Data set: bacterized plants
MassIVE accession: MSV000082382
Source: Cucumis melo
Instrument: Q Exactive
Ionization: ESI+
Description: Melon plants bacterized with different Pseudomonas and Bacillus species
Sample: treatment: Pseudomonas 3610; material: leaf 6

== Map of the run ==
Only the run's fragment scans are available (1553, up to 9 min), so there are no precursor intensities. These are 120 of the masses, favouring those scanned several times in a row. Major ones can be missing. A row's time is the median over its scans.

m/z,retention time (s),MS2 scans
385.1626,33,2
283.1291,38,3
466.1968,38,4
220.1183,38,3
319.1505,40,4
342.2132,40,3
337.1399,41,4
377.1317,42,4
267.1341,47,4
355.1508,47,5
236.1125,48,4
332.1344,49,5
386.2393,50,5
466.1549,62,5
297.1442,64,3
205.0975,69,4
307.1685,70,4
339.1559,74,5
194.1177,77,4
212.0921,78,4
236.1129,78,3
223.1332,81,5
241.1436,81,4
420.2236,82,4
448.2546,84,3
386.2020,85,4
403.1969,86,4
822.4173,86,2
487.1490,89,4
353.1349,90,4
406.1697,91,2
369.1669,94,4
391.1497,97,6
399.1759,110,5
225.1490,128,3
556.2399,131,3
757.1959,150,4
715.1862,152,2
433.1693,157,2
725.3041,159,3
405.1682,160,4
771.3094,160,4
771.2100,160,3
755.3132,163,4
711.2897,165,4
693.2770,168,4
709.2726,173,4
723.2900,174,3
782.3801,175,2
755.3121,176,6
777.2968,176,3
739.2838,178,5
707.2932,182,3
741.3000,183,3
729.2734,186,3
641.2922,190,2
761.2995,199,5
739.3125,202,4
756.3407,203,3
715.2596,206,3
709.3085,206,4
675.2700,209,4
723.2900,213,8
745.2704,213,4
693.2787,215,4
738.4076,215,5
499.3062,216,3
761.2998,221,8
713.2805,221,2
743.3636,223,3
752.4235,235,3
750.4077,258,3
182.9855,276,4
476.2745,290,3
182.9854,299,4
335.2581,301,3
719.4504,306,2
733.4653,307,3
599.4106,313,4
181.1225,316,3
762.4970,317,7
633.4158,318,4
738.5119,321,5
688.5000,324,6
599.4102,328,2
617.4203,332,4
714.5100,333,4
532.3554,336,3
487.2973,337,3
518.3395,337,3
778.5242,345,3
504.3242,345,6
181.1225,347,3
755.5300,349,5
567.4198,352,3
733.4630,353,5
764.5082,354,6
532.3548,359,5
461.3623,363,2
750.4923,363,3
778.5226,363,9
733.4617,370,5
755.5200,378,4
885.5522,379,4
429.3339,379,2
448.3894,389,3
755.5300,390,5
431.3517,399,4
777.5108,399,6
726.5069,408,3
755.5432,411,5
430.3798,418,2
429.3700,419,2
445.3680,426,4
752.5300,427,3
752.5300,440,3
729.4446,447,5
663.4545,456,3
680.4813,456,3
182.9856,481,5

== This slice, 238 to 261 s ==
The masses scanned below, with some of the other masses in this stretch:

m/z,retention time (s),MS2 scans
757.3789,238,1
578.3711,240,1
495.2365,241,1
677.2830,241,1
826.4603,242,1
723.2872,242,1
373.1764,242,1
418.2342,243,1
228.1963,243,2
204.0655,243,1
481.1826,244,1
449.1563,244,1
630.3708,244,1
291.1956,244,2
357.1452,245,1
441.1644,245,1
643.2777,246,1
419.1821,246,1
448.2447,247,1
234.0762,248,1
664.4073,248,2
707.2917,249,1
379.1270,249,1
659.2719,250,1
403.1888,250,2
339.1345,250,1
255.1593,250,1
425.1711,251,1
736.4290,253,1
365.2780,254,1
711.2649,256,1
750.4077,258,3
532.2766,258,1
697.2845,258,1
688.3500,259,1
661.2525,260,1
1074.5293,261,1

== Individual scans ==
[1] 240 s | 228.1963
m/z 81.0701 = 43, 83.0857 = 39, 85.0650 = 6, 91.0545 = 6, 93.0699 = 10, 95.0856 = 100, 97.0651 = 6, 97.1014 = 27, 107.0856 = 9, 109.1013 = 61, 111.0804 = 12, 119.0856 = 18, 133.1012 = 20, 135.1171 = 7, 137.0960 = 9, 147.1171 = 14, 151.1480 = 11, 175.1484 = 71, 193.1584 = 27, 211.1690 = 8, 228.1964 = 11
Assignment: Ion formula C13H26NO2+; adduct and structure open. Class: Fatty Acyls.
Fragment ions:
81.0701: C6H9+
83.0857: C6H11+
85.0650: C5H9O+
91.0545: C7H7+
93.0699: C7H9+
95.0856: C7H11+
97.0651: C6H9O+
97.1014: C7H13+
107.0856: C8H11+
109.1013: C8H13+
111.0804: C7H11O+
119.0856: C9H11+
133.1012: C10H13+
135.1171: C10H15+
147.1171: C11H15+
151.1480: C11H19+ (loss of C2H7NO2)
175.1484: C13H19+ (loss of 2 H2O + NH3)
193.1584: C13H21O+ (loss of H2O + NH3)
211.1690: C13H23O2+ (loss of NH3)
228.1964: C13H26NO2+ precursor

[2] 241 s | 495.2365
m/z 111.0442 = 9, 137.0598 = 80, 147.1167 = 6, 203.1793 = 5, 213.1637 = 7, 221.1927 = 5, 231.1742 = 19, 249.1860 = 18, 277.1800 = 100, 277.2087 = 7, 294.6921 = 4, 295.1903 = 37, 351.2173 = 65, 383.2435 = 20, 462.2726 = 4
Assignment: By mass alone: 147.1167 C11H15+, 111.0442 C6H7O2+. Ranked ion formulas (unconfirmed): C27H36NaO7+ 0.49; C22H40O10P+ 0.47.

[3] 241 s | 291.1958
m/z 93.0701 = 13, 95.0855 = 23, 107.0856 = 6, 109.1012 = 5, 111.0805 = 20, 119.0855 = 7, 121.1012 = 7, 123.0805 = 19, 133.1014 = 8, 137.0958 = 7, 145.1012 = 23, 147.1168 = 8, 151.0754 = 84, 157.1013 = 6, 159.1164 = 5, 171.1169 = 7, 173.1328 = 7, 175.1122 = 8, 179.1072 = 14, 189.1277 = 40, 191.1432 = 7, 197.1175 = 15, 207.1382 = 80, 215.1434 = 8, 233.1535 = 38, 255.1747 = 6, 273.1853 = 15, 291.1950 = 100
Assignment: Ion formula C18H27O3+; adduct and structure open.
Fragment ions:
93.0701: C7H9+
95.0855: C7H11+
107.0856: C8H11+
109.1012: C8H13+
111.0805: C7H11O+
119.0855: C9H11+
121.1012: C9H13+
123.0805: C8H11O+
133.1014: C10H13+
137.0958: C9H13O+
145.1012: C11H13+
147.1168: C11H15+
151.0754: C9H11O2+
157.1013: C12H13+
159.1164: C12H15+
171.1169: C13H15+
173.1328: C13H17+
175.1122: C12H15O+
179.1072: C11H15O2+
189.1277: C13H17O+
191.1432: C13H19O+
197.1175: C11H17O3+ (loss of C7H10)
207.1382: C13H19O2+ (loss of C5H8O)
215.1434: C15H19O+ (loss of C3H8O2)
233.1535: C15H21O2+ (loss of C3H6O)
255.1747: C18H23O+ (loss of 2 H2O)
273.1853: C18H25O2+ (loss of H2O)
291.1950: C18H27O3+ precursor

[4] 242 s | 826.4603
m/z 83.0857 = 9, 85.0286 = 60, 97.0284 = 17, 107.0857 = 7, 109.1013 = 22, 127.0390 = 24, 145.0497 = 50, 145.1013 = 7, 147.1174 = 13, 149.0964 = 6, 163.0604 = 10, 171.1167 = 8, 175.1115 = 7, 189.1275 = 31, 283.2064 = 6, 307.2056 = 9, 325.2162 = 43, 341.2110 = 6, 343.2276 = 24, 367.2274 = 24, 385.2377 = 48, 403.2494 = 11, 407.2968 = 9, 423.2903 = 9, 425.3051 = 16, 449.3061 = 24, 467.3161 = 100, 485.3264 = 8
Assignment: Ion C42H68NO15+, likely [M+NH4]+ of C42H64O15; structure open. Class: Steroids and steroid derivatives.
Fragment ions:
83.0857: C6H11+
85.0286: C4H5O2+
97.0284: C5H5O2+
107.0857: C8H11+
109.1013: C8H13+
127.0390: C6H7O3+
145.0497: C6H9O4+
145.1013: C11H13+
147.1174: C11H15+
149.0964: C10H13O+
163.0604: C6H11O5+
171.1167: C13H15+
175.1115: C12H15O+
189.1275: C13H17O+
283.2064: C20H27O+
307.2056: C22H27O+
325.2162: C22H29O2+
341.2110: C22H29O3+
343.2276: C22H31O3+
367.2274: C24H31O3+
385.2377: C24H33O4+
403.2494: C24H35O5+
423.2903: C28H39O3+
425.3051: C28H41O3+
449.3061: C30H41O3+
467.3161: C30H43O4+
485.3264: C30H45O5+

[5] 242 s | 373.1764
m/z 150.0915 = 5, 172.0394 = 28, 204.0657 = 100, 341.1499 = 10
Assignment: Best ion formula, uncertain: C20H25N2O5+.
Fragment ions:
150.0915: C9H12NO+
172.0394: C10H6NO2+
204.0657: C11H10NO3+
341.1499: C19H21N2O4+ (loss of CH4O)

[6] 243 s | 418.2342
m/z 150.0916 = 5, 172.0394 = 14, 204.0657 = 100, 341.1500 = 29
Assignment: Best ion formula, uncertain: C22H32N3O5+.
Fragment ions:
150.0916: C9H12NO+
172.0394: C10H6NO2+
204.0657: C11H10NO3+
341.1500: C19H21N2O4+

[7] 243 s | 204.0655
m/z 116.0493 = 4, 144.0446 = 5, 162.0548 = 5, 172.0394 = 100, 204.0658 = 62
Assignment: Ion C11H10NO3+, likely [M+H]+ of C11H9NO3; structure open.
Fragment ions:
116.0493: C8H6N+ (loss of C3H4O3)
144.0446: C9H6NO+ (loss of C2H4O2)
162.0548: C9H8NO2+ (loss of C2H2O)
172.0394: C10H6NO2+ (loss of CH4O)
204.0658: C11H10NO3+ precursor

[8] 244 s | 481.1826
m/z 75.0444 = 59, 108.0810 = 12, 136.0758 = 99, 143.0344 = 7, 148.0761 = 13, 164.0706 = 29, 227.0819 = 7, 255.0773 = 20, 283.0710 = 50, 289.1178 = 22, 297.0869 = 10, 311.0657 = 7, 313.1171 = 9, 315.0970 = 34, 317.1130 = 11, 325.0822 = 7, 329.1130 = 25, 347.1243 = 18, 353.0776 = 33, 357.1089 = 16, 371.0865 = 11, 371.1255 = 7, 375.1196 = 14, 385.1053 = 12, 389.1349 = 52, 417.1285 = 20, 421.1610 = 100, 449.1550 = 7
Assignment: Best ion formula, uncertain: C22H29N2O10+.
Fragment ions:
75.0444: C3H7O2+
108.0810: C7H10N+
136.0758: C8H10NO+
143.0344: C6H7O4+
148.0761: C9H10NO+
164.0706: C9H10NO2+
227.0819: C13H11N2O2+
255.0773: C14H11N2O3+
289.1178: C15H17N2O4+
315.0970: C16H15N2O5+
317.1130: C16H17N2O5+
329.1130: C17H17N2O5+
347.1243: C17H19N2O6+
371.0865: C15H17NO10+•
371.1255: C19H19N2O6+
375.1196: C18H19N2O7+
389.1349: C19H21N2O7+ (loss of C3H8O3)
417.1285: C20H21N2O8+
421.1610: C20H25N2O8+ (loss of C2H4O2)
449.1550: C21H25N2O9+ (loss of CH4O)

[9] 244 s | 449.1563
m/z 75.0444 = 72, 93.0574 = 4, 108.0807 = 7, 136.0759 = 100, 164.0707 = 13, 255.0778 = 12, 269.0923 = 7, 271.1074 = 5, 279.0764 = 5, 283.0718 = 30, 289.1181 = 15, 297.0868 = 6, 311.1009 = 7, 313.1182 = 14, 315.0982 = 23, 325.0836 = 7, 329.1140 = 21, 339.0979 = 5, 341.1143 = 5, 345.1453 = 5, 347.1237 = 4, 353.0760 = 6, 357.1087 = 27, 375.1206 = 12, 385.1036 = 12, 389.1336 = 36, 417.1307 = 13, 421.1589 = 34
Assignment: Precursor loses CH4O to 417.1307. Ranked ion formulas (unconfirmed): C21H25N2O9+ 0.60. Top candidate: [M+H]+ of C21H24N2O9. Assuming C21H25N2O9+: assigned product ions: 417.1307 C20H21N2O8+, 389.1336 C19H21N2O7+, 385.1036 C19H17N2O7+, 375.1206 C18H19N2O7+, 357.1087 C18H17N2O6+, 353.0760 C18H13N2O6+, 347.1237 C17H19N2O6+, 345.1453 C18H21N2O5+, 341.1143 C18H17N2O5+, 339.0979 C18H15N2O5+, 329.1140 C17H17N2O5+, 315.0982 C16H15N2O5+, 313.1182 C17H17N2O4+, 297.0868 C16H13N2O4+, 289.1181 C15H17N2O4+, 283.0718 C15H11N2O4+, 271.1074 C15H15N2O3+, 269.0923 C15H13N2O3+, 164.0707 C9H10NO2+, 136.0759 C8H10NO+, 108.0807 C7H10N+, 75.0444 C3H7O2+.

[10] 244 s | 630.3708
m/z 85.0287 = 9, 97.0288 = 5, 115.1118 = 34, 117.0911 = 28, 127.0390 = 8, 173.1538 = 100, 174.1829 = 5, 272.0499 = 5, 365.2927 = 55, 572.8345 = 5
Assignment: Best ion formula, uncertain: C28H56NO14+.
Fragment ions:
85.0287: C4H5O2+
97.0288: C5H5O2+
115.1118: C7H15O+
117.0911: C6H13O2+
127.0390: C6H7O3+
173.1538: C10H21O2+

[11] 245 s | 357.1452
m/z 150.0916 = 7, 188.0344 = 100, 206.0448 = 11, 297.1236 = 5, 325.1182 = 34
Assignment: Best ion formula, uncertain: C19H21N2O5+.
Fragment ions:
150.0916: C9H12NO+
188.0344: C10H6NO3+
206.0448: C10H8NO4+
297.1236: C17H17N2O3+ (loss of C2H4O2)
325.1182: C18H17N2O4+ (loss of CH4O)

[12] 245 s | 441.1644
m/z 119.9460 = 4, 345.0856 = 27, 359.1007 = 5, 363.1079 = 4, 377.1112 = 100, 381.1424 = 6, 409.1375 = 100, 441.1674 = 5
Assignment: Best ion formula, uncertain: C21H26N2NaO7+. This ion alone may not settle the call.
Fragment ions:
381.1424: C19H22N2NaO5+ (loss of C2H4O2)
409.1375: C20H22N2NaO6+ (loss of CH4O)
441.1674: C21H26N2NaO7+ precursor

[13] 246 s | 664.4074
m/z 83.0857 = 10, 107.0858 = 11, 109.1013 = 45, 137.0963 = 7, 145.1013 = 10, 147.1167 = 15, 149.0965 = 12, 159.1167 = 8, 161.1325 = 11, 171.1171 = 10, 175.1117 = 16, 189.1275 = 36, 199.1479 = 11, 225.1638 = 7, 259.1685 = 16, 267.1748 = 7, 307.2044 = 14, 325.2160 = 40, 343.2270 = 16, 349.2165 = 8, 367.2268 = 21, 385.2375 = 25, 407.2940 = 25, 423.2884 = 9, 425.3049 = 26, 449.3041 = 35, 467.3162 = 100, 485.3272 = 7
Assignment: Ion C36H58NO10+, likely [M+NH4]+ of C36H54O10; structure open. Class: Steroids and steroid derivatives.
Fragment ions:
83.0857: C6H11+
107.0858: C8H11+
109.1013: C8H13+
137.0963: C9H13O+
145.1013: C11H13+
147.1167: C11H15+
149.0965: C10H13O+
159.1167: C12H15+
161.1325: C12H17+
171.1171: C13H15+
175.1117: C12H15O+
189.1275: C13H17O+
199.1479: C15H19+
225.1638: C17H21+
259.1685: C17H23O2+
267.1748: C19H23O+
325.2160: C22H29O2+
343.2270: C22H31O3+
349.2165: C24H29O2+
367.2268: C24H31O3+
385.2375: C24H33O4+
407.2940: C28H39O2+
423.2884: C28H39O3+
425.3049: C28H41O3+
467.3162: C30H43O4+
485.3272: C30H45O5+
Structure candidates for C36H54O10 [M+NH4]+, most likely first:
CC(C)=CC1CC(C)(O)C2C(CC3(C)C4CC=C5C(CC(OC6OC(CO)C(O)C(O)C6O)C(=O)C5(C)C)C4(C)C(=O)CC23C)O1 (in silico), p=0.12
not listed, p=0.88

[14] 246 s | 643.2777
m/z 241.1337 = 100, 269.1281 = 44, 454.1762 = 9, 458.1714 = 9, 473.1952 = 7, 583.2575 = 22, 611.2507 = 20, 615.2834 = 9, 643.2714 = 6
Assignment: Tentatively Ep-PxB-6, C=CC1=C(C)C(=Cc2[nH]c(C3c4[nH]c(Cc5[nH]c(C=O)c(C)c5CCO)c(C)c4C(=O)C3C(=O)OC)c(CCC(=O)O)c2C)NC1=O (C35H38N4O8, [M+H]+). Class: Tetrapyrroles and derivatives.
Fragment ions:
241.1337: C15H17N2O+
269.1281: C16H17N2O2+
454.1762: C27H24N3O4+
458.1714: C26H24N3O5+
473.1952: C29H29O6+
611.2507: C34H35N4O7+ (loss of CH4O)
615.2834: C34H39N4O7+ (loss of CO)
643.2714: C35H39N4O8+ precursor
Structure candidates for C35H38N4O8 [M+H]+, most likely first:
Ep-PxB-6, C=CC1=C(C)C(=Cc2[nH]c(C3c4[nH]c(Cc5[nH]c(C=O)c(C)c5CCO)c(C)c4C(=O)C3C(=O)OC)c(CCC(=O)O)c2C)NC1=O, p=0.50
C=CC1=C(C)C(Cc2[nH]c(C3c4[nH]c(Cc5[nH]c(C=O)c(C=O)c5CC)c(C)c4C(=O)C3C(=O)OC)c(CCC(=O)O)c2C)NC1=O (in silico), p=0.03
not listed, p=0.47

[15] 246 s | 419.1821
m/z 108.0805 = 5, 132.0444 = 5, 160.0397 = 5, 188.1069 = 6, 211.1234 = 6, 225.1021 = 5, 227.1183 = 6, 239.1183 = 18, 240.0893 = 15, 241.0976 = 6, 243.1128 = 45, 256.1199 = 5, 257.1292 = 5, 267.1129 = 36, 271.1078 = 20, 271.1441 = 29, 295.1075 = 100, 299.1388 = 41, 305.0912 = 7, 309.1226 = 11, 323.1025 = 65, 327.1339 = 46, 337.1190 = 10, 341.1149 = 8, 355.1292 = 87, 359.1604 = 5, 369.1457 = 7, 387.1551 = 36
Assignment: Precursor loses CH4O to 387.1551, C6H12O6 to 239.1183. Ranked ion formulas (unconfirmed): C21H27N2O7+ 0.58. Top candidate: [M+H]+ of C21H26N2O7. Assuming C21H27N2O7+: peaks explained: 387.1551 C20H23N2O6+, 369.1457 C20H21N2O5+, 359.1604 C19H23N2O5+, 355.1292 C19H19N2O5+, 341.1149 C18H17N2O5+, 337.1190 C19H17N2O4+, 327.1339 C18H19N2O4+, 323.1025 C18H15N2O4+, 309.1226 C18H17N2O3+, 305.0912 C18H13N2O3+, 299.1388 C17H19N2O3+, 271.1441 C16H19N2O2+, 271.1078 C15H15N2O3+, 267.1129 C16H15N2O2+, 257.1292 C15H17N2O2+, 243.1128 C14H15N2O2+, 241.0976 C14H13N2O2+, 239.1183 C15H15N2O+, 227.1183 C14H15N2O+, 225.1021 C14H13N2O+, 211.1234 C14H15N2+, 188.1069 C12H14NO+, 160.0397 C9H6NO2+, 132.0444 C8H6NO+, 108.0805 C7H10N+.

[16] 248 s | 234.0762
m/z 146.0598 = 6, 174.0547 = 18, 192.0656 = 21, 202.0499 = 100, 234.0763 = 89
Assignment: Ion formula C12H12NO4+; adduct and structure open.
Fragment ions:
146.0598: C9H8NO+ (loss of C3H4O3)
174.0547: C10H8NO2+ (loss of C2H4O2)
192.0656: C10H10NO3+ (loss of C2H2O)
202.0499: C11H8NO3+ (loss of CH4O)
234.0763: C12H12NO4+ precursor

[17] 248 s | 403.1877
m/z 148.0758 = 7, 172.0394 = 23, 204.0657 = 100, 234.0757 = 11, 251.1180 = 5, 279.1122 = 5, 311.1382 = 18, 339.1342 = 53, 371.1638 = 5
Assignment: Ranked ion formulas (unconfirmed): C21H27N2O6+ 0.12.

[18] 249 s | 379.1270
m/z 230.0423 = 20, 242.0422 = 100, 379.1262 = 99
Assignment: Best ion formula, uncertain: C19H20N2NaO5+. This ion alone may not settle the call.
Fragment ions:
230.0423: C10H9NNaO4+
242.0422: C11H9NNaO4+
379.1262: C19H20N2NaO5+ precursor

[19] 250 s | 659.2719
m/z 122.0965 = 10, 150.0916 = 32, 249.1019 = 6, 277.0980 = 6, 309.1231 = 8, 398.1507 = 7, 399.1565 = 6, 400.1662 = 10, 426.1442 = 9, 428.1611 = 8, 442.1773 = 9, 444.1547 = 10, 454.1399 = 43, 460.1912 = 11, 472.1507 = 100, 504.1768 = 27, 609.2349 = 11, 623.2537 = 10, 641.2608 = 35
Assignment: Ion C35H39N4O9+, likely [M+H]+ of C35H38N4O9; structure open. Class: Tetrapyrroles and derivatives.
Fragment ions:
122.0965: C8H12N+
150.0916: C9H12NO+
249.1019: C16H13N2O+
277.0980: C17H13N2O2+
309.1231: C18H17N2O3+
398.1507: C24H20N3O3+
399.1565: C21H23N2O6+
400.1662: C24H22N3O3+
426.1442: C25H20N3O4+
428.1611: C25H22N3O4+
442.1773: C26H24N3O4+
444.1547: C25H22N3O5+
454.1399: C26H20N3O5+
460.1912: C31H26NO3+
472.1507: C26H22N3O6+
504.1768: C27H26N3O7+
609.2349: C34H33N4O7+
641.2608: C35H37N4O8+ (loss of H2O)

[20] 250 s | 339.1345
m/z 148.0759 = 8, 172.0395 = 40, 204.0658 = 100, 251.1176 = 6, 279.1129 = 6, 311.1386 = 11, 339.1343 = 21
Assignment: Ion formula C19H19N2O4+; adduct and structure open.
Fragment ions:
148.0759: C9H10NO+
172.0395: C10H6NO2+
204.0658: C11H10NO3+
251.1176: C16H15N2O+ (loss of C3H4O3)
279.1129: C17H15N2O2+ (loss of C2H4O2)
311.1386: C18H19N2O3+ (loss of CO)
339.1343: C19H19N2O4+ precursor

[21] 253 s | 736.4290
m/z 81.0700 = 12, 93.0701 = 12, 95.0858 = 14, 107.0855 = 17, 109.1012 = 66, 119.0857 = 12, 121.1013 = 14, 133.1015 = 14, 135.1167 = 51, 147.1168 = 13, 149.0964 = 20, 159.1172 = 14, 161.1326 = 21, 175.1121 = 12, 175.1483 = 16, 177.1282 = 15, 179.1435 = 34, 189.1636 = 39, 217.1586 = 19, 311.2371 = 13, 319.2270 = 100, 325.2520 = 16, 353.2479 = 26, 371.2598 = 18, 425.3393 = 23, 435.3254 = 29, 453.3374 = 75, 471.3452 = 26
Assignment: Ion C39H62NO12+, likely [M+NH4]+ of C39H58O12; structure open.
Fragment ions:
81.0700: C6H9+
93.0701: C7H9+
95.0858: C7H11+
107.0855: C8H11+
109.1012: C8H13+
119.0857: C9H11+
121.1013: C9H13+
133.1015: C10H13+
135.1167: C10H15+
147.1168: C11H15+
149.0964: C10H13O+
159.1172: C12H15+
161.1326: C12H17+
175.1121: C12H15O+
175.1483: C13H19+
177.1282: C12H17O+
179.1435: C12H19O+
189.1636: C14H21+
217.1586: C15H21O+
311.2371: C22H31O+
319.2270: C20H31O3+
325.2520: C23H33O+
353.2479: C24H33O2+
371.2598: C24H35O3+
435.3254: C30H43O2+
453.3374: C30H45O3+
471.3452: C30H47O4+

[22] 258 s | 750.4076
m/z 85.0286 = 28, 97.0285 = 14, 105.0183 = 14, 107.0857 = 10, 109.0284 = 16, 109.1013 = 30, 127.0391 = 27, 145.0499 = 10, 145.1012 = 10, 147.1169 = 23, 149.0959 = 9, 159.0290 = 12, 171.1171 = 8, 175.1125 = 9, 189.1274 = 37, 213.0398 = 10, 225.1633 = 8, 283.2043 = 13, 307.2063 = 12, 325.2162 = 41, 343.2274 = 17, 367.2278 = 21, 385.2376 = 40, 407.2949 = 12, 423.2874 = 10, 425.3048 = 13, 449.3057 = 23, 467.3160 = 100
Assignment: Ion C39H60NO13+, likely [M+NH4]+ of C39H56O13; structure open.
Fragment ions:
85.0286: C4H5O2+
97.0285: C5H5O2+
105.0183: C3H5O4+
107.0857: C8H11+
109.0284: C6H5O2+
109.1013: C8H13+
127.0391: C6H7O3+
145.0499: C6H9O4+
145.1012: C11H13+
147.1169: C11H15+
149.0959: C10H13O+
159.0290: C6H7O5+
171.1171: C13H15+
175.1125: C12H15O+
189.1274: C13H17O+
213.0398: C9H9O6+
225.1633: C17H21+
307.2063: C22H27O+
325.2162: C22H29O2+
343.2274: C22H31O3+
367.2278: C24H31O3+
385.2376: C24H33O4+
407.2949: C28H39O2+
425.3048: C28H41O3+
449.3057: C30H41O3+
467.3160: C30H43O4+
Structure candidates for C39H56O13 [M+NH4]+, most likely first:
CC(C)=CC1CC(C)(O)C2C(CC3(C)C4CC=C5C(CC(OC6OC(COC(=O)CC(=O)O)C(O)C(O)C6O)C(=O)C5(C)C)C4(C)C(=O)CC23C)O1 (in silico), p=0.17
not listed, p=0.83

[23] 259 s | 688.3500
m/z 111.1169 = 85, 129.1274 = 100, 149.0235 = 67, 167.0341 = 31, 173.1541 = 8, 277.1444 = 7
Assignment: By mass alone: 173.1541 C10H21O2+, 129.1274 C8H17O+, 111.1169 C8H15+. Ranked ion formulas (unconfirmed): C40H50NO9+ 0.21.

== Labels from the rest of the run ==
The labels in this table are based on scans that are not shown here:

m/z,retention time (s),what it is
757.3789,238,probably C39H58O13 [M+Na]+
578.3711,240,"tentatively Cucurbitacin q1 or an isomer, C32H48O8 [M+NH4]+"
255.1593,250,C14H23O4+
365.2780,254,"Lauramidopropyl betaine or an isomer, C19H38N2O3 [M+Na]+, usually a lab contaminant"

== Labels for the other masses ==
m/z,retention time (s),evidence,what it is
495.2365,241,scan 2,no label
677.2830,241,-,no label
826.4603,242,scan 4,probably C42H64O15 [M+NH4]+
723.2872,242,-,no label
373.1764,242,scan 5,tentatively C20H25N2O5+
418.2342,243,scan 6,tentatively C22H32N3O5+
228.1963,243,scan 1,C13H26NO2+
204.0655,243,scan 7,probably C11H9NO3 [M+H]+
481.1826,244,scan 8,tentatively C22H29N2O10+
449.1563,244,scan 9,no label
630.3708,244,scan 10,tentatively C28H56NO14+
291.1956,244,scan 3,C18H27O3+
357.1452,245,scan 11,tentatively C19H21N2O5+
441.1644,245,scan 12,tentatively C21H26N2NaO7+
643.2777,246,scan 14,"tentatively Ep-PxB-6, C35H38N4O8 [M+H]+"
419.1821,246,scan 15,no label
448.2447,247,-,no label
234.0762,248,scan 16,C12H12NO4+
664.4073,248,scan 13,probably C36H54O10 [M+NH4]+
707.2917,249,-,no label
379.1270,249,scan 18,tentatively C19H20N2NaO5+
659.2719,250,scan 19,probably C35H38N4O9 [M+H]+
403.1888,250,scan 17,no label
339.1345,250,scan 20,C19H19N2O4+
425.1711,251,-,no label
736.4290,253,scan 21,probably C39H58O12 [M+NH4]+
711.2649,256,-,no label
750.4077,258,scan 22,probably C39H56O13 [M+NH4]+
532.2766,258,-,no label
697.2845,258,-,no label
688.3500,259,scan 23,no label
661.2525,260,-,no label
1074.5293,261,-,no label